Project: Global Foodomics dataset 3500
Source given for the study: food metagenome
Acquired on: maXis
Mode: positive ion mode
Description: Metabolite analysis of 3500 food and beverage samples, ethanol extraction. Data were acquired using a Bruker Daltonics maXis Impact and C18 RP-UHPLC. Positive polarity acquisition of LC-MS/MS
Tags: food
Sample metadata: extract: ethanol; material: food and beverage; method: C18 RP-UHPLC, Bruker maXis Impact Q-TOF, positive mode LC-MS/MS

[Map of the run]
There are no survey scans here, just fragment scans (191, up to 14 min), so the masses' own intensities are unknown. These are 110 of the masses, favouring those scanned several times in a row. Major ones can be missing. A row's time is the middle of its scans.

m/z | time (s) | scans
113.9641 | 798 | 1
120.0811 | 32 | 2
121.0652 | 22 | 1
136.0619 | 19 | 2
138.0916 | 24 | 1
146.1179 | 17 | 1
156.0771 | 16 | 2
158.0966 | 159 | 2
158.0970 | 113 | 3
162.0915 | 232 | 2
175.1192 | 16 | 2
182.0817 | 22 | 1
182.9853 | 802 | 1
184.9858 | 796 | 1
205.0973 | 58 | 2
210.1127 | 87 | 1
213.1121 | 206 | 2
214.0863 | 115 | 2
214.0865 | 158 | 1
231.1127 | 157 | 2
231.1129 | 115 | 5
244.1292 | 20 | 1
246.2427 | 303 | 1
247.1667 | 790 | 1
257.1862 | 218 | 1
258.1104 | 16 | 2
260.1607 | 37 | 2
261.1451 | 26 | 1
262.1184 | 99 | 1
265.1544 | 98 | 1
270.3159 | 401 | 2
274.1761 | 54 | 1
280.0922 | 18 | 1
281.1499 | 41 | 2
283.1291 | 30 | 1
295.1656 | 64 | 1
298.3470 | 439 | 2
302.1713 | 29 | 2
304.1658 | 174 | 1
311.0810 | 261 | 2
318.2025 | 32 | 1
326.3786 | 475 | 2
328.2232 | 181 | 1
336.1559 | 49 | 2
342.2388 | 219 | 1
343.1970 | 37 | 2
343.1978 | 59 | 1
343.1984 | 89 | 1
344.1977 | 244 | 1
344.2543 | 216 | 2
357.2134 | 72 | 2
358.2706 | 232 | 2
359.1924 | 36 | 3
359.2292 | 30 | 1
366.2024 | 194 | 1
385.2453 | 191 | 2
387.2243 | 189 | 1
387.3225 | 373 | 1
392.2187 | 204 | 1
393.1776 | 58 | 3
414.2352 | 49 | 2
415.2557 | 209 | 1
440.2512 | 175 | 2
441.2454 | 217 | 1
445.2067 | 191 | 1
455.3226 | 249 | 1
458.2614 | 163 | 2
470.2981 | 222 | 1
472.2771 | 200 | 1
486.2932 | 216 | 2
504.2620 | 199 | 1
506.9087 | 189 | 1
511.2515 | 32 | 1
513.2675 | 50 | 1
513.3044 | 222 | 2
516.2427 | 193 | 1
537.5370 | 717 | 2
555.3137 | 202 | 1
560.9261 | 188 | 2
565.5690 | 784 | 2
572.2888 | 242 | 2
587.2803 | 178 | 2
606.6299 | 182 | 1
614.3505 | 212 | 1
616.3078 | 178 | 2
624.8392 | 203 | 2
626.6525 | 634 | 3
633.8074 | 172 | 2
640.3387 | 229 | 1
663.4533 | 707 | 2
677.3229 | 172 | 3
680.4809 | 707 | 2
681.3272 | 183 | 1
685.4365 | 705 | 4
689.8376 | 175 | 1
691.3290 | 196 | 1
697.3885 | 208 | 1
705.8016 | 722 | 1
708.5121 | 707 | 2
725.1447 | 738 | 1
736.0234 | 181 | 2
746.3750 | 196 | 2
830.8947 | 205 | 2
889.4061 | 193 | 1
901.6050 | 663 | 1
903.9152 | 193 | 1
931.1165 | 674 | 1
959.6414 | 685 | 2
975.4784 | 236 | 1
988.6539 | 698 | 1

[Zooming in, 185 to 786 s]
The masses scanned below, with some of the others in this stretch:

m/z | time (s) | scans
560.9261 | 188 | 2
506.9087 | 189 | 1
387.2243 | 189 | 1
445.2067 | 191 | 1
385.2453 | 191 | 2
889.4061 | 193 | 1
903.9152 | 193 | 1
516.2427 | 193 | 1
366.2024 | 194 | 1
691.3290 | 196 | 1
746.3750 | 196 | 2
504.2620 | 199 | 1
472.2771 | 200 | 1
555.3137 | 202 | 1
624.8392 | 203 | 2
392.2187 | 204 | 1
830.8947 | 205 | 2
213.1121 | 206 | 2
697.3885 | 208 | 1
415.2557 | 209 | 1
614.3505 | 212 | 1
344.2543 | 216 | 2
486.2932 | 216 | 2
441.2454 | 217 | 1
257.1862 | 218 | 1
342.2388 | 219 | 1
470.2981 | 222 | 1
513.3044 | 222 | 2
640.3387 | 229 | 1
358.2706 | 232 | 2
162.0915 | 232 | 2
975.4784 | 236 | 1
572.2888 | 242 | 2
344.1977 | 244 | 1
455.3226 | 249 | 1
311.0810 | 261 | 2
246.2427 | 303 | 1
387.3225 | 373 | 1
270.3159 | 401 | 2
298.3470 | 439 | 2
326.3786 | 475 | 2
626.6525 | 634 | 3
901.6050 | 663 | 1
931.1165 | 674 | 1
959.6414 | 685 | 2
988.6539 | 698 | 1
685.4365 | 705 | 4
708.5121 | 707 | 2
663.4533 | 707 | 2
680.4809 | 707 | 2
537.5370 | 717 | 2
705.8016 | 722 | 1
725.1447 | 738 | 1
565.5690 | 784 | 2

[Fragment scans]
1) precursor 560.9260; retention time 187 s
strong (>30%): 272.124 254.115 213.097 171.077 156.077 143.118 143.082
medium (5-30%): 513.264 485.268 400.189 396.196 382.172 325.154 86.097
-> By mass alone: 143.118 C7H15N2O+, 86.097 C5H12N+. Possible markers: 86.097 (leucine or isoleucine immonium).

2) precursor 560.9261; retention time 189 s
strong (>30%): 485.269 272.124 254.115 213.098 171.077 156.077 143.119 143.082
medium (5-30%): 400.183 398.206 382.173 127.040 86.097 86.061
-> By mass alone: 143.119 C7H15N2O+, 127.040 C6H7O3+, 86.097 C5H12N+, 86.061 C4H8NO+. Possible markers: 86.097 (leucine or isoleucine immonium).

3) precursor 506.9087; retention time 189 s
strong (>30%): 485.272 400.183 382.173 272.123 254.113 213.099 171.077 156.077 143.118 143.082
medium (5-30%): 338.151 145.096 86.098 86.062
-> By mass alone: 171.077 C7H11N2O3+, 143.082 C6H11N2O2+.

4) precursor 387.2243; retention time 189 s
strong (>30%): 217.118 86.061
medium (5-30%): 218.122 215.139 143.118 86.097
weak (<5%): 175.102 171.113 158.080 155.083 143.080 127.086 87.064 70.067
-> Tentative composition C17H31N4O6+.
Fragment ions:
  86.061 C4H8NO+
  86.097 C5H12N+
  143.118 C7H15N2O+
  215.139 C10H19N2O3+
  217.118 C9H17N2O4+

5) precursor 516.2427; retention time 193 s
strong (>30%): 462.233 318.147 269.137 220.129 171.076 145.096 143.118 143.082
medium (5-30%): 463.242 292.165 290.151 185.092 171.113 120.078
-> Tentative composition C24H38NO11+. A better scan would help confirm this. Some main peaks are unassigned, so the spectrum may be mixed.

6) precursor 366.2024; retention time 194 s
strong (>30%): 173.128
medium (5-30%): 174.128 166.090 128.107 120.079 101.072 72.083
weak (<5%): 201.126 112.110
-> Composition C18H28N3O5+; not identified further. A better scan would help confirm this.

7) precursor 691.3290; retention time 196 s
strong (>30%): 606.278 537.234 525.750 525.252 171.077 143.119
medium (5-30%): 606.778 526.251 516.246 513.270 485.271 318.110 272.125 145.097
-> By mass alone: 145.097 C6H13N2O2+, 143.119 C7H15N2O+.

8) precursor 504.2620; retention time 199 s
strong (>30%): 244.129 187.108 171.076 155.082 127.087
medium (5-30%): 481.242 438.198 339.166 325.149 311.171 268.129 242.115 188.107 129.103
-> By mass alone: 171.076 C7H11N2O3+, 129.103 C6H13N2O+.

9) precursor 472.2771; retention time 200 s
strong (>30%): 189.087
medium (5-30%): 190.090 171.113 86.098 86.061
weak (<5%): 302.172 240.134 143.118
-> Tentative composition C21H38N5O7+.
Fragment ions:
  86.061 C4H8NO+
  143.118 C7H15N2O+
  171.113 C8H15N2O2+
  189.087 C7H13N2O4+

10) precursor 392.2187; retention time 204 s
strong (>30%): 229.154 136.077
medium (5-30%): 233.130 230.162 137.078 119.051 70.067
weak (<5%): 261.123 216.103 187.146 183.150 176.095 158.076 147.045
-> Tentatively Tyr-Pro-Ile, CCC(C)C(NC(=O)C1CCCN1C(=O)C(N)Cc1ccc(O)cc1)C(=O)O or a related isomer (C20H29N3O5, [M+H]+).
Fragment ions:
  136.077 C8H10NO+
  183.150 C10H19N2O+
  229.154 C11H21N2O3+
  233.130 C13H17N2O2+
  261.123 C14H17N2O3+
Structure candidates for C20H29N3O5 [M+H]+, most likely first:
  Tyr-Pro-Ile, CCC(C)C(NC(=O)C1CCCN1C(=O)C(N)Cc1ccc(O)cc1)C(=O)O: 0.18
  Tyr-Pro-Leu, CC(C)CC(NC(=O)C1CCCN1C(=O)C(N)Cc1ccc(O)cc1)C(=O)O: 0.18
  none of these: 0.64

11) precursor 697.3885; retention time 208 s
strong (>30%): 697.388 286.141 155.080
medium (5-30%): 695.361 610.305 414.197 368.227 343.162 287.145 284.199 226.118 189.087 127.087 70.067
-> Tentative composition C31H53N8O10+.
Fragment ions:
  127.087 C6H11N2O+
  155.080 C5H9N5O+•
  226.118 C10H16N3O3+
  697.388 C31H53N8O10+ precursor

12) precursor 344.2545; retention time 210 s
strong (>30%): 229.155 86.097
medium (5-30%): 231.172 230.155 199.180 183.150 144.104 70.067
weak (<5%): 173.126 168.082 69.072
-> Likely formula C17H33N3O4 ([M+H]+, ion C17H34N3O4+).
Fragment ions:
  86.097 C5H12N+
  183.150 C10H19N2O+
  199.180 C11H23N2O+
  229.155 C11H21N2O3+
  230.155 C15H20NO+
  231.172 C11H23N2O3+
Structure candidates for C17H33N3O4 [M+H]+, most likely first:
  Leu-Leu-Val, CC(C)CC(N)C(=O)NC(CC(C)C)C(=O)NC(C(=O)O)C(C)C: 0.08
  Ile-Leu-Val, CCC(C)C(N)C(=O)NC(CC(C)C)C(=O)NC(C(=O)O)C(C)C: 0.04
  none of these: 0.88

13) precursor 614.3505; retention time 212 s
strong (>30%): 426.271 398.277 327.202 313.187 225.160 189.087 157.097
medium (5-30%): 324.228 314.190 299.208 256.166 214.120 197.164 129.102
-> Likely formula C27H47N7O9 ([M+H]+, ion C27H48N7O9+).
Fragment ions:
  129.102 C6H13N2O+
  157.097 C7H13N2O2+
  189.087 C7H13N2O4+
  214.120 C9H16N3O3+
  225.160 C12H21N2O2+
  256.166 C12H22N3O3+
  299.208 C14H27N4O3+
  324.228 C17H30N3O3+

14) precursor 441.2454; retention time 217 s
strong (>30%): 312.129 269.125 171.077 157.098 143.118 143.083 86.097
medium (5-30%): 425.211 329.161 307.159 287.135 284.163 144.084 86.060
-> By mass alone: 86.097 C5H12N+, 86.060 C4H8NO+. Possible markers: 86.097 (leucine or isoleucine immonium).

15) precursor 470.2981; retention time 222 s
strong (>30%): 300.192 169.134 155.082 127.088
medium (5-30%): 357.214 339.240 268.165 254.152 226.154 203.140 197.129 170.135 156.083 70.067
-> Tentative composition C22H40N5O6+.
Fragment ions:
  155.082 C7H11N2O2+
  169.134 C9H17N2O+
  197.129 C10H17N2O2+
  203.140 C9H19N2O3+
  226.154 C11H20N3O2+
  268.165 C13H22N3O3+
  300.192 C14H26N3O4+
  339.240 C17H31N4O3+
  357.214 C16H29N4O5+
Structure candidates for C22H39N5O6 [M+H]+, most likely first:
  CCC(C)C(NC(=O)C(NC(=O)C1CCCN1C(=O)CNC(=O)C(C)N)C(C)C)C(=O)OC: 0.08
  CCC(C)C(NC(=O)C1CCCN1C(=O)C(NC(=O)C(C)N)C(C)C)C(=O)NC(C)C(=O)O: 0.05
  none of these: 0.87

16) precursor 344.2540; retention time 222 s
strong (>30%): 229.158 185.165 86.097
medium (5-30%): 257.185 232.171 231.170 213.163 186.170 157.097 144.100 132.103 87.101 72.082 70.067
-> Likely formula C17H33N3O4 ([M+H]+, ion C17H34N3O4+). Class: Polypeptides.
Fragment ions:
  86.097 C5H12N+
  132.103 C6H14NO2+
  157.097 C7H13N2O2+
  185.165 C10H21N2O+
  213.163 C16H21+
  231.170 C11H23N2O3+
  257.185 C13H25N2O3+
Structure candidates for C17H33N3O4 [M+H]+, most likely first:
  Val-Ile-Ile, CCC(C)C(NC(=O)C(NC(=O)C(N)C(C)C)C(C)CC)C(=O)O: 0.06
  Val-Ile-Leu, CCC(C)C(NC(=O)C(N)C(C)C)C(=O)NC(CC(C)C)C(=O)O: 0.04
  Val-Leu-Ile, CCC(C)C(NC(=O)C(CC(C)C)NC(=O)C(N)C(C)C)C(=O)O: 0.03
  none of these: 0.87

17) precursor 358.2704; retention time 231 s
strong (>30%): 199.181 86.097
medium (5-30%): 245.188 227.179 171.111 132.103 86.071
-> Likely formula C18H35N3O4 ([M+H]+, ion C18H36N3O4+).
Fragment ions:
  86.071 C3H8N3+
  86.097 C5H12N+
  132.103 C6H14NO2+
  199.181 C11H23N2O+
  227.179 C17H23+
  245.188 C12H25N2O3+
Structure candidates for C18H35N3O4 [M+H]+, most likely first:
  Leu-leu-leu, CC(C)CC(N)C(=O)NC(CC(C)C)C(=O)NC(CC(C)C)C(=O)O: 0.15
  Ile-Ile-Ile, CCC(C)C(N)C(=O)NC(C(=O)NC(C(=O)O)C(C)CC)C(C)CC: 0.04
  none of these: 0.81

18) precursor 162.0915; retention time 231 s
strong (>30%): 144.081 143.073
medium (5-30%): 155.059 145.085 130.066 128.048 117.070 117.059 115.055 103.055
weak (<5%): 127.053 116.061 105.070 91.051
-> Likely Indole-3-ethanol, OCCc1c[nH]c2ccccc12 (C10H11NO, [M+H]+). Class: Indoles and derivatives.
Fragment ions:
  103.055 C8H7+
  117.070 C9H9+
  130.066 C9H8N+ indolylmethyl (quinolinium)
  143.073 C10H9N+•
  144.081 C10H10N+
Structure candidates for C10H11NO [M+H]+, most likely first:
  Indole-3-ethanol, OCCc1c[nH]c2ccccc12: 0.76
  none of these: 0.24

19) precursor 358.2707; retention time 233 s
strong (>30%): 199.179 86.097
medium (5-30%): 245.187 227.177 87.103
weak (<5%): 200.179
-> Likely formula C18H35N3O4 ([M+H]+, ion C18H36N3O4+).
Fragment ions:
  86.097 C5H12N+
  227.177 C12H23N2O2+
  245.187 C12H25N2O3+
Structure candidates for C18H35N3O4 [M+H]+, most likely first:
  Leu-leu-leu, CC(C)CC(N)C(=O)NC(CC(C)C)C(=O)NC(CC(C)C)C(=O)O: 0.15
  Ile-Ile-Ile, CCC(C)C(N)C(=O)NC(C(=O)NC(C(=O)O)C(C)CC)C(C)CC: 0.04
  none of these: 0.81

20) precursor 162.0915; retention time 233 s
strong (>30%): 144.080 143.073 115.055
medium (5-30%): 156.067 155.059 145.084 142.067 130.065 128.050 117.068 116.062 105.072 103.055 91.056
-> Likely Indole-3-ethanol, OCCc1c[nH]c2ccccc12 (C10H11NO, [M+H]+). Class: Indoles and derivatives.
Fragment ions:
  103.055 C8H7+
  115.055 C9H7+
  128.050 C9H6N+
  130.065 C9H8N+ indolylmethyl (quinolinium)
  143.073 C10H9N+•
  144.080 C10H10N+
Structure candidates for C10H11NO [M+H]+, most likely first:
  Indole-3-ethanol, OCCc1c[nH]c2ccccc12: 0.77
  none of these: 0.23

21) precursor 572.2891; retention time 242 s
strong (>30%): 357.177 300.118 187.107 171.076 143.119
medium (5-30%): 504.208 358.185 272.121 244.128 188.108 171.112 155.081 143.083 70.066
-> By mass alone: 171.076 C7H11N2O3+, 143.119 C7H15N2O+, 70.066 C4H8N+.

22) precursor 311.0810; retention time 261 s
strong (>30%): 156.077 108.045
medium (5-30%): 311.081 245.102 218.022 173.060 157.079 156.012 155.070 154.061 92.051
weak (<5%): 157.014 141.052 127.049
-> Likely Sulfadimethoxine, COc1cc(NS(=O)(=O)c2ccc(N)cc2)nc(OC)n1 (C12H14N4O4S, [M+H]+). Class: Benzene and substituted derivatives.
Fragment ions:
  108.045 C6H6NO+
  154.061 C6H8N3O2+
  155.070 C8H11O3+
  156.012 C6H6NO2S+
  156.077 C6H10N3O2+
  218.022 C6H8N3O4S+
  311.081 C12H15N4O4S+ precursor
Structure candidates for C12H14N4O4S [M+H]+, most likely first:
  Sulfadimethoxine, COc1cc(NS(=O)(=O)c2ccc(N)cc2)nc(OC)n1: 0.79
  sulphamoprine, COc1cc(OC)nc(NS(=O)(=O)c2ccc(N)cc2)n1: 0.09
  Sulfadoxine, COc1ncnc(NS(=O)(=O)c2ccc(N)cc2)c1OC: 0.05
  none of these: 0.07

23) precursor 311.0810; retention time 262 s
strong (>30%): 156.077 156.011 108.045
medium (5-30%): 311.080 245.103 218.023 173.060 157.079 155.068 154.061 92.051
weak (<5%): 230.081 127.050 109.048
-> Likely Sulfadimethoxine, COc1cc(NS(=O)(=O)c2ccc(N)cc2)nc(OC)n1 (C12H14N4O4S, [M+H]+). Class: Benzene and substituted derivatives.
Fragment ions:
  92.051 C6H6N+
  108.045 C6H6NO+
  154.061 C6H8N3O2+
  156.011 C6H6NO2S+
  156.077 C6H10N3O2+
  218.023 C6H8N3O4S+
  245.103 C12H13N4O2+
  311.080 C12H15N4O4S+ precursor
Structure candidates for C12H14N4O4S [M+H]+, most likely first:
  Sulfadimethoxine, COc1cc(NS(=O)(=O)c2ccc(N)cc2)nc(OC)n1: 0.79
  sulphamoprine, COc1cc(OC)nc(NS(=O)(=O)c2ccc(N)cc2)n1: 0.09
  Sulfadoxine, COc1ncnc(NS(=O)(=O)c2ccc(N)cc2)c1OC: 0.05
  none of these: 0.07

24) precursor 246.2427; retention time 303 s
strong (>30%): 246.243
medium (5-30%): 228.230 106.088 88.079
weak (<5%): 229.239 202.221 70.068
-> Composition C14H32NO2+; not identified further. A better scan would help confirm this.

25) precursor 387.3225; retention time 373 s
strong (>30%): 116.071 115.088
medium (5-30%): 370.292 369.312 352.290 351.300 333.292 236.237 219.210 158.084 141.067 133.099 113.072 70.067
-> Tentatively 3-hydroxyhexadecanoyl ornithine, CCCCCCCCCCCCCC(O)CC(=O)NC(CCCN)C(=O)O or a related isomer (C21H42N2O4, [M+H]+). Class: Carboxylic acids and derivatives.
Fragment ions:
  113.072 C5H9N2O+
  115.088 C5H11N2O+
  116.071 C5H10NO2+
  141.067 C6H9N2O2+
  236.237 C16H30N+
  333.292 C21H37N2O+
  351.300 C21H39N2O2+
  369.312 C21H41N2O3+

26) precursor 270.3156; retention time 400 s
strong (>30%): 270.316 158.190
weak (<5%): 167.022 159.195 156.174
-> Likely Dimethyldioctylammonium, CCCCCCCC[N+](C)(C)CCCCCCCC (C18H40N, [M]+). Class: Organonitrogen compounds.
Fragment ions:
  156.174 C10H22N+
  158.190 C10H24N+
  270.316 C18H40N+ precursor
Structure candidates for C18H40N [M]+, most likely first:
  Dimethyldioctylammonium, CCCCCCCC[N+](C)(C)CCCCCCCC: 0.83
  none of these: 0.17

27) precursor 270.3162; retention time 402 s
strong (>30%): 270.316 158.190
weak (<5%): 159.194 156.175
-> Likely Dimethyldioctylammonium, CCCCCCCC[N+](C)(C)CCCCCCCC (C18H40N, [M]+). Class: Organonitrogen compounds.
Fragment ions:
  156.175 C10H22N+
  158.190 C10H24N+
  270.316 C18H40N+ precursor
Structure candidates for C18H40N [M]+, most likely first:
  Dimethyldioctylammonium, CCCCCCCC[N+](C)(C)CCCCCCCC: 0.83
  none of these: 0.17

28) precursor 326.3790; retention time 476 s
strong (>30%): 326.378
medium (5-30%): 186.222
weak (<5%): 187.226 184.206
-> Didecyl-dimethylammonium, CCCCCCCCCC[N+](C)(C)CCCCCCCCCC or a close isomer (C22H48N, [M]+). Class: Organonitrogen compounds.
Fragment ions:
  184.206 C12H26N+
  186.222 C12H28N+
  326.378 C22H48N+ precursor

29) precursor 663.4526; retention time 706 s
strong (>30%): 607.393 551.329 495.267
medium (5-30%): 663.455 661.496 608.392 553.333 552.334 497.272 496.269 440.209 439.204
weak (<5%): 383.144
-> [M+H]+, C42H63O4P, CC(C)(C)c1ccc(OP(=O)(Oc2ccc(C(C)(C)C)cc2C(C)(C)C)Oc2ccc(C(C)(C)C)cc2C(C)(C)C)c(C(C)(C)C)c1, Tris(2,4-di-tert-butylphenyl)phosphate [level 2]. Belongs to Organic phosphoric acids and derivatives.
Fragment ions:
  383.144 C22H24O4P+
  439.204 C26H32O4P+
  495.267 C30H40O4P+
  551.329 C34H48O4P+
  607.393 C38H56O4P+
  663.455 C42H64O4P+ precursor

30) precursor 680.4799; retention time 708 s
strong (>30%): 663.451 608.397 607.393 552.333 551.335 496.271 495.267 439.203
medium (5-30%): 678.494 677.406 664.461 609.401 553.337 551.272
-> Comes out with scan 29, and the two masses fit one molecule, C42H63O4P, as [M+H]+ there and [M+NH4]+ here. That would make the ion C42H67NO4P+.
Fragment ions:
  439.203 C26H32O4P+
  495.267 C30H40O4P+
  607.393 C38H56O4P+
  608.397 C38H57O4P+•
  663.451 C42H64O4P+
  664.461 C42H65O4P+•

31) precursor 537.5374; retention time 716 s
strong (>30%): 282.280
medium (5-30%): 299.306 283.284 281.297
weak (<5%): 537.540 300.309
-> Tentatively N-[2-(hexadecanoylamino)ethyl]hexadecanamide, CCCCCCCCCCCCCCCC(=O)NCCNC(=O)CCCCCCCCCCCCCCC or a related isomer (C34H68N2O2, [M+H]+). Class: Fatty Acyls.
Fragment ions:
  281.297 C18H37N2+
  282.280 C18H36NO+
  299.306 C18H39N2O+
  537.540 C34H69N2O2+ precursor

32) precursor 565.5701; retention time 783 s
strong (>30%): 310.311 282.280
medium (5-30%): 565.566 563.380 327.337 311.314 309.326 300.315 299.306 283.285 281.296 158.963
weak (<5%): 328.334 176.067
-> Tentatively N-[2-(hexadecanoylamino)ethyl]octadecanamide, CCCCCCCCCCCCCCCCCC(=O)NCCNC(=O)CCCCCCCCCCCCCCC or a related isomer (C36H72N2O2, [M+H]+). Class: Fatty Acyls.
Fragment ions:
  281.296 C18H37N2+
  282.280 C18H36NO+
  299.306 C18H39N2O+
  309.326 C20H41N2+
  310.311 C20H40NO+
  327.337 C20H43N2O+
  565.566 C36H73N2O2+ precursor

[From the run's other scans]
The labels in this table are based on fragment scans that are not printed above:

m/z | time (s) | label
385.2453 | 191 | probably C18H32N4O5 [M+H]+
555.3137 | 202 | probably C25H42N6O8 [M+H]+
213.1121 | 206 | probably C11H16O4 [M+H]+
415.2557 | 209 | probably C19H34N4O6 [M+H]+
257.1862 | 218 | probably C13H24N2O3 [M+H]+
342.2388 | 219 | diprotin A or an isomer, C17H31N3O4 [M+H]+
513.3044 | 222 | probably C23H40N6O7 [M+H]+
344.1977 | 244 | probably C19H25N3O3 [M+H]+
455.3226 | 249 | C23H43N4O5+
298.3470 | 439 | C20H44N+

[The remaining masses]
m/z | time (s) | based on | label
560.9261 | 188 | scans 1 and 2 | unknown
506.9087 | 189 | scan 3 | unknown
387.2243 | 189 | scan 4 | tentatively C17H31N4O6+
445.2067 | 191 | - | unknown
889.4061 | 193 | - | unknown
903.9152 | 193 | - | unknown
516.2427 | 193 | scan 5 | tentatively C24H38NO11+ (the spectrum may be mixed)
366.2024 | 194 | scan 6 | probably C18H28N3O5+
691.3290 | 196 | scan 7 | unknown
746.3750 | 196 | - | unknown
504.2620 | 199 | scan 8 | unknown
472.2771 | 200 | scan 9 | tentatively C21H38N5O7+
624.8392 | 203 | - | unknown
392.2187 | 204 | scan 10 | tentatively Tyr-Pro-Ile or an isomer, C20H29N3O5 [M+H]+
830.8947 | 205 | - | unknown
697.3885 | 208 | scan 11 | tentatively C31H53N8O10+
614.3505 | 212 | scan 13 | probably C27H47N7O9 [M+H]+
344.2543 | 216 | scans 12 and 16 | probably C17H33N3O4 [M+H]+
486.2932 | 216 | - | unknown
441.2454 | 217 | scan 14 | unknown
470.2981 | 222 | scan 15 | tentatively C22H40N5O6+
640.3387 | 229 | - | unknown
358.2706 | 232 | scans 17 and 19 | probably C18H35N3O4 [M+H]+
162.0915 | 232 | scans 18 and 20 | likely Indole-3-ethanol, C10H11NO [M+H]+
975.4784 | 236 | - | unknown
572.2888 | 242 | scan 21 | unknown
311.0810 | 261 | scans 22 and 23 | likely Sulfadimethoxine, C12H14N4O4S [M+H]+, often an added standard
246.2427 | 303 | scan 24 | probably C14H32NO2+
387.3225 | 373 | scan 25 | tentatively 3-hydroxyhexadecanoyl ornithine or an isomer, C21H42N2O4 [M+H]+
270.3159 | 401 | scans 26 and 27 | likely Dimethyldioctylammonium, C18H40N [M]+, usually a lab contaminant
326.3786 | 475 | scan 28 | Didecyl-dimethylammonium or an isomer, C22H48N [M]+, usually a lab contaminant
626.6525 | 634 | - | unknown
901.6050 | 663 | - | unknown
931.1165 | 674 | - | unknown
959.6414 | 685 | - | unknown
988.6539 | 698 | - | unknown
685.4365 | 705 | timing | probably [M+Na]+ of the molecule that gives 663.4533 (putatively Tris(2,4-di-tert-butylphenyl)phosphate), usually a lab contaminant
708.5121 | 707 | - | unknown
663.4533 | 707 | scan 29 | putatively Tris(2,4-di-tert-butylphenyl)phosphate, C42H63O4P [M+H]+, usually a lab contaminant
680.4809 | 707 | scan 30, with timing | probably [M+NH4]+ of the molecule that gives 663.4533 (putatively Tris(2,4-di-tert-butylphenyl)phosphate), usually a lab contaminant
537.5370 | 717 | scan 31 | tentatively N-[2-(hexadecanoylamino)ethyl]hexadecanamide or an isomer, C34H68N2O2 [M+H]+, usually a lab contaminant
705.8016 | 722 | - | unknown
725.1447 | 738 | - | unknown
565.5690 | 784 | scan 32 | tentatively N-[2-(hexadecanoylamino)ethyl]octadecanamide or an isomer, C36H72N2O2 [M+H]+, usually a lab contaminant

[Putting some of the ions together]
- At 707 s, 3 masses probably come from one molecule, putatively Tris(2,4-di-tert-butylphenyl)phosphate (C42H63O4P), usually a lab contaminant: 663.4533 [M+H]+, 685.4365 [M+Na]+ and 680.4809 [M+NH4]+.